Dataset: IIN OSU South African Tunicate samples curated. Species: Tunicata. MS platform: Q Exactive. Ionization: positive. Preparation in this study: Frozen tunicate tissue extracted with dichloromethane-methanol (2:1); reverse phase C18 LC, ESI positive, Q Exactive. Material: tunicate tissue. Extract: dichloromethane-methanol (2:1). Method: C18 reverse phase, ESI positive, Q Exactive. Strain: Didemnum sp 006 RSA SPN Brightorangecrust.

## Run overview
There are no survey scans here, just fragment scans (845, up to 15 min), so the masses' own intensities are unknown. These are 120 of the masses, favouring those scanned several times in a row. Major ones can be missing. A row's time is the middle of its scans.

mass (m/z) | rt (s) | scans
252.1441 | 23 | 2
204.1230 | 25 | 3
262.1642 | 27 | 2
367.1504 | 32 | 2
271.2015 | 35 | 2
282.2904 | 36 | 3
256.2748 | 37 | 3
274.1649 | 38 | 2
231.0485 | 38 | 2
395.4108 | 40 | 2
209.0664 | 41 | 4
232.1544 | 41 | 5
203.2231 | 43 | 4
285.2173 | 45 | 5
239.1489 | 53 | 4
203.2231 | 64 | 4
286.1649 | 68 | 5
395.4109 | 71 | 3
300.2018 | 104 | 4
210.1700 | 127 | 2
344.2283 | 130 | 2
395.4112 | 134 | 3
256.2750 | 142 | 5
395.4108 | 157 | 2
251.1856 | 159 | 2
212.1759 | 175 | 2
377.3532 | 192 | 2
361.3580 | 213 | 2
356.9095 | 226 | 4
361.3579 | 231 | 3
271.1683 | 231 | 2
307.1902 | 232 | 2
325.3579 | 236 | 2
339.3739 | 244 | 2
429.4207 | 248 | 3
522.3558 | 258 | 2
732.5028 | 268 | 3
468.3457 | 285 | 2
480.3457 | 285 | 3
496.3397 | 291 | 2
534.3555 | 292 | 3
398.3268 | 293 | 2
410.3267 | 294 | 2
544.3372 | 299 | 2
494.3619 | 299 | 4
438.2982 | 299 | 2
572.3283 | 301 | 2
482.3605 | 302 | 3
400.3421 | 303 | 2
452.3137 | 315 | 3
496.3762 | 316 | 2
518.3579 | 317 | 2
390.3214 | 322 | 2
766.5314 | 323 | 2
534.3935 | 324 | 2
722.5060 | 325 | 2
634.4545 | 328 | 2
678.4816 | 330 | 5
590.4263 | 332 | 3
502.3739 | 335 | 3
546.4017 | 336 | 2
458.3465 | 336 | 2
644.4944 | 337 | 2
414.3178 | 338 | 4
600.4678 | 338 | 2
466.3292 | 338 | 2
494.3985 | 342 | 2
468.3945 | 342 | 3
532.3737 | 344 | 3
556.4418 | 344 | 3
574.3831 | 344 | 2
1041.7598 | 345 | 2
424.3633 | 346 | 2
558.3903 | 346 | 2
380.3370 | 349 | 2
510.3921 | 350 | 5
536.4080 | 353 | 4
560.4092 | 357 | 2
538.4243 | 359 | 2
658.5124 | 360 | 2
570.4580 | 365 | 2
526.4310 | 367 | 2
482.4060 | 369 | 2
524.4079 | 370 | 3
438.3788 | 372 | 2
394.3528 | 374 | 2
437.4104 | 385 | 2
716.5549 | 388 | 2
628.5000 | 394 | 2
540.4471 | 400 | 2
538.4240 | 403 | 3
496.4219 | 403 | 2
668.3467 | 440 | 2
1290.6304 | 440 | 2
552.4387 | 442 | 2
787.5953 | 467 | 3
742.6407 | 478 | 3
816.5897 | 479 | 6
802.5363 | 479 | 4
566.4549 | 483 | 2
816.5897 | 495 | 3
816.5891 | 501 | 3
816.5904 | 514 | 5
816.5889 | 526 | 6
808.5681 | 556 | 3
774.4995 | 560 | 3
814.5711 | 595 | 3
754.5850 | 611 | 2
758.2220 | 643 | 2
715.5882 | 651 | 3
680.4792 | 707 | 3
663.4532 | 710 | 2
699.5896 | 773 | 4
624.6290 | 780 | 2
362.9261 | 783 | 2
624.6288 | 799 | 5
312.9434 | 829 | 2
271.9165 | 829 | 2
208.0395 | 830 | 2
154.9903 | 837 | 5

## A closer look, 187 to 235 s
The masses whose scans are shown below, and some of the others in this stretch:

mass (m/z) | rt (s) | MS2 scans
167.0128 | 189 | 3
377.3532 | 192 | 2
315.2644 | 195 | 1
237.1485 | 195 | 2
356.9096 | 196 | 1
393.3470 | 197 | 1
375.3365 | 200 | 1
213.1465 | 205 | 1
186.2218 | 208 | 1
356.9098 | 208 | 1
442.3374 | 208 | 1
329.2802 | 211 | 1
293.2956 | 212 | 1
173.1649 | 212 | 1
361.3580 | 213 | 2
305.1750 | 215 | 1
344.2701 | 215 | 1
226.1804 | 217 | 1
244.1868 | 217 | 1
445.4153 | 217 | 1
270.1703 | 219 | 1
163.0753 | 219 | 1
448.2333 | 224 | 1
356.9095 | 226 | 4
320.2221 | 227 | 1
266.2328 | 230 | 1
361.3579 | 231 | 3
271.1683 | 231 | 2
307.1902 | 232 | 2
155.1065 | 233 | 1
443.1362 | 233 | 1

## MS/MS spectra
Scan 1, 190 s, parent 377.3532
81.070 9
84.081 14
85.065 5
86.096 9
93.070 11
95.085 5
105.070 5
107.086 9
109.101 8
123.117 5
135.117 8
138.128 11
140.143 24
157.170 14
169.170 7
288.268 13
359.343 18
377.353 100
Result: C24H45N2O+; most likely C24H44N2O as [M+H]+. No structure assigned.

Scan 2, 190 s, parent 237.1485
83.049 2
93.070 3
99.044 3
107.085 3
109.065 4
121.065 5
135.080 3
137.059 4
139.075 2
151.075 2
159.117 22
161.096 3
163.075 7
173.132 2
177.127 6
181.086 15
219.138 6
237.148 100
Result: The ion is C14H21O3+.

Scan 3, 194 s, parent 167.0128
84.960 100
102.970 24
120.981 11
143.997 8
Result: Likely inorganic or metal-containing ion.

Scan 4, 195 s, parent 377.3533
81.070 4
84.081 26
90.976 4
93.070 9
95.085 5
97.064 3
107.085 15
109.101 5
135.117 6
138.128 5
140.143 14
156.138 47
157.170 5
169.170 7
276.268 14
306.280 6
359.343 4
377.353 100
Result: C24H45N2O+; most likely C24H44N2O as [M+H]+. No structure assigned. Likely class: Prenol lipids.
Chance of each structure for C24H44N2O [M+H]+:
- 11% CC(C)=CCCC(C)=CCCC(C)=CCNCCCCNCC=C(C)CO (in silico)
- 89% something else

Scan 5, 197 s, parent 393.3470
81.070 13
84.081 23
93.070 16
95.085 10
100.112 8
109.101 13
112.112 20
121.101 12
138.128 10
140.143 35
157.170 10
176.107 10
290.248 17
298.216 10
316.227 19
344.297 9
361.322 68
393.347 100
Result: Losses from the precursor: CH4O to 361.322. Ion formula probably C24H45N2O2+.

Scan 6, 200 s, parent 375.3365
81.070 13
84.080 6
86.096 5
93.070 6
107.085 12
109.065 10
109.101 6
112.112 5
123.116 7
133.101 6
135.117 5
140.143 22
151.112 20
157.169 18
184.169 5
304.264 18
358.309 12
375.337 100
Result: C24H43N2O+; most likely C24H42N2O as [M+H]+. No structure assigned.

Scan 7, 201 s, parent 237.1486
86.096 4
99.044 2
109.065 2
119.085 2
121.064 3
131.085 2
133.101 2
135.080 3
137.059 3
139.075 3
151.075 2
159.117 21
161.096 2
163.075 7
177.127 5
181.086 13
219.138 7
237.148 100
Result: Formula only (level 4): ion C14H21O3+; adduct uncertain.

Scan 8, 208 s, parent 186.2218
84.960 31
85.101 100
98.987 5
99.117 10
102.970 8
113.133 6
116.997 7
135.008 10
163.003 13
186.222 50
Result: The ion is C12H28N+.

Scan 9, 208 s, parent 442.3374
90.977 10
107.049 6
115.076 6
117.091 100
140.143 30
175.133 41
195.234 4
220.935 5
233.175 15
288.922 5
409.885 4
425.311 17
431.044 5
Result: The ion is C21H48NO8+.

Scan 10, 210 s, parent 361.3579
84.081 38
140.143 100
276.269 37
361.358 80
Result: The ion is C24H45N2+.

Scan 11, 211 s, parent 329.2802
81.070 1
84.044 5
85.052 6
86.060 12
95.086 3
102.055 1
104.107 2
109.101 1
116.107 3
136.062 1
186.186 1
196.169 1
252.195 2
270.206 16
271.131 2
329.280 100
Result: The ion is C18H37N2O3+.

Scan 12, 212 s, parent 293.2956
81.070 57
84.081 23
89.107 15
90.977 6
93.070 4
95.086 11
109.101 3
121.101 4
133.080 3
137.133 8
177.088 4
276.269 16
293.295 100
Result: Losses from the precursor: NH3 to 276.269. Tentatively CC(C)=CCCC(C)=CCCC(C)=CCNCCCCN (C19H36N2, [M+H]+).
Chance of each structure for C19H36N2 [M+H]+:
- 69% CC(C)=CCCC(C)=CCCC(C)=CCNCCCCN
- 31% something else

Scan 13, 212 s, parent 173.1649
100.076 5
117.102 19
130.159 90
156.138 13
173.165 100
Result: C9H21N2O+; most likely C9H20N2O as [M+H]+. No structure assigned.
Chance of each structure for C9H20N2O [M+H]+:
- 46% 1,1-dibutylurea, CCCCN(CCCC)C(N)=O
- 54% something else

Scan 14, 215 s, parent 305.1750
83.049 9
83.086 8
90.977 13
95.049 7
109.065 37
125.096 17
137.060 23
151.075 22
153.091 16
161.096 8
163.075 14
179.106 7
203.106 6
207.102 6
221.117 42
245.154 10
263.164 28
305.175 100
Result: The ion is C18H25O4+.

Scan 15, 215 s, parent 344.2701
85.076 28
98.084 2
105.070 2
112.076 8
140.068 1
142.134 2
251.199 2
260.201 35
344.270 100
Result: Low-mass fragments fit 142.134 C7H16N3+, 112.076 C6H10NO+, 105.070 C8H9+, 85.076 C4H9N2+. Formula candidates: C21H34N3O+ 0.82. Top candidate: [M+H]+ of C21H33N3O.

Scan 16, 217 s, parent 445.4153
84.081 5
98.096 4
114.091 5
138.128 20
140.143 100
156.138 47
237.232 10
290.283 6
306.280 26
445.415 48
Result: C29H53N2O+; most likely C29H52N2O as [M+H]+. No structure assigned.
Chance of each structure for C29H52N2O [M+H]+:
- 36% CC(C)=CCNCCCCN(CC=C(C)C)CC1C(C)=CCC2C(C)(C)C(O)CCC12C
- 64% something else

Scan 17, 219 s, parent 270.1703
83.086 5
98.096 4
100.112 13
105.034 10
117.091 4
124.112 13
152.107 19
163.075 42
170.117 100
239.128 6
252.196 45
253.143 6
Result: The ion is C14H24NO4+.

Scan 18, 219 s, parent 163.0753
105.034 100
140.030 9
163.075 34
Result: C10H11O2+; most likely C10H10O2 as [M+H]+. No structure assigned.
Chance of each structure for C10H10O2 [M+H]+:
- 37% Allyl benzoate, C=CCOC(=O)c1ccccc1
- 20% Benzoylacetone, CC(=O)CC(=O)c1ccccc1
- 14% 1-(7-methoxycyclohepta-1,3,4,6-tetraen-1-yl)ethanone, COC1=CC=C=CC=C1C(C)=O
- 29% something else

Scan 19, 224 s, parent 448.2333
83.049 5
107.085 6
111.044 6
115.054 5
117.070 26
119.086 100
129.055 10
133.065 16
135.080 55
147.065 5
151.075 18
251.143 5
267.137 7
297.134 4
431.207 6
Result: C24H34NO7+; most likely C24H30O7 as [M+NH4]+. No structure assigned.

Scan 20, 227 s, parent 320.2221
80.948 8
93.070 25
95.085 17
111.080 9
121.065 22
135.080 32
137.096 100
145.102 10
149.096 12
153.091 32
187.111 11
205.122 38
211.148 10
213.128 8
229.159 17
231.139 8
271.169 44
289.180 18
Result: The ion is C19H30NO3+.

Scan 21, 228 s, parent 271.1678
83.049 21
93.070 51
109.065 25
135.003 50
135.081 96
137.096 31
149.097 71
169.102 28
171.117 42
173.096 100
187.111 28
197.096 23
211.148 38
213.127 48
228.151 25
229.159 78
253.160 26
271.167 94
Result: The ion is C18H23O2+.

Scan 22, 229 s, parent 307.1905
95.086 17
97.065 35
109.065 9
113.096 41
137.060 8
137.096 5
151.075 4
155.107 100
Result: Ion formula probably C18H27O4+. Likely class: Prenol lipids.

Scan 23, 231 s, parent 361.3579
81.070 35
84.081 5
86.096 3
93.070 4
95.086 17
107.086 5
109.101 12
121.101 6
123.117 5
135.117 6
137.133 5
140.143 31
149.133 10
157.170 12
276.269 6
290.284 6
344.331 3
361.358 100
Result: C24H45N2+; most likely C24H44N2 as [M+H]+. No structure assigned.

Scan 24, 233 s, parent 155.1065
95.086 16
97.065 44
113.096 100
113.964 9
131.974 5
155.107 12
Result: Losses from the precursor: C2H2O to 113.096, C2H4O2 to 95.086. C9H15O2+; most likely C9H14O2 as [M+H]+. No structure assigned.
Chance of each structure for C9H14O2 [M+H]+:
- 24% non-5-ene-2,4-dione, CCCC=CC(=O)CC(C)=O
- 10% 4-methyloct-3-ene-2,7-dione, CC(=O)C=C(C)CCC(C)=O
- 5% 3-ethylideneheptane-2,6-dione, CC=C(CCC(C)=O)C(C)=O
- 3% non-3-ene-2,7-dione, CCC(=O)CCC=CC(C)=O
- 58% something else

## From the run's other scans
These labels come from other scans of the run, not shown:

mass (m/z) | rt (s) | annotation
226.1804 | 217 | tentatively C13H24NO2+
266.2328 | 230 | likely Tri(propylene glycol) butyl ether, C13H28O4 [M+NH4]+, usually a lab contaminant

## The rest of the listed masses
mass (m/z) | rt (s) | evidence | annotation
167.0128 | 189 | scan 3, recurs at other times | probably an inorganic or metal-containing ion (perhaps background, or a peak's tail)
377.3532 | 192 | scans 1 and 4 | probably C24H44N2O [M+H]+
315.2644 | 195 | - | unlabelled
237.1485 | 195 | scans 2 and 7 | C14H21O3+
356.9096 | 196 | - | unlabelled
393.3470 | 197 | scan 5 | tentatively C24H45N2O2+
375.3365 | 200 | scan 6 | probably C24H42N2O [M+H]+
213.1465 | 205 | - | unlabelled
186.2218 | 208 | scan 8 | C12H28N+
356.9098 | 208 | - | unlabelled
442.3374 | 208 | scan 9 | C21H48NO8+
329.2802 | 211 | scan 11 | C18H37N2O3+
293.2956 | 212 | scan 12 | tentatively CC(C)=CCCC(C)=CCCC(C)=CCNCCCCN, C19H36N2 [M+H]+
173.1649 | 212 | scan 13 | probably C9H20N2O [M+H]+
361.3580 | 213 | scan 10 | C24H45N2+
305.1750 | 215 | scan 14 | C18H25O4+
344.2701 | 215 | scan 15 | unlabelled
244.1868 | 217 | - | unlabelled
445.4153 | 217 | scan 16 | probably C29H52N2O [M+H]+
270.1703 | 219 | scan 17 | C14H24NO4+
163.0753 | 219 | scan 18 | probably C10H10O2 [M+H]+
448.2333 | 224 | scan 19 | probably C24H30O7 [M+NH4]+
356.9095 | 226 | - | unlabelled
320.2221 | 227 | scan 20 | C19H30NO3+
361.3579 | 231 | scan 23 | probably C24H44N2 [M+H]+
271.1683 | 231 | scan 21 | C18H23O2+
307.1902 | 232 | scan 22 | tentatively C18H27O4+
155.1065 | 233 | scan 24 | probably C9H14O2 [M+H]+
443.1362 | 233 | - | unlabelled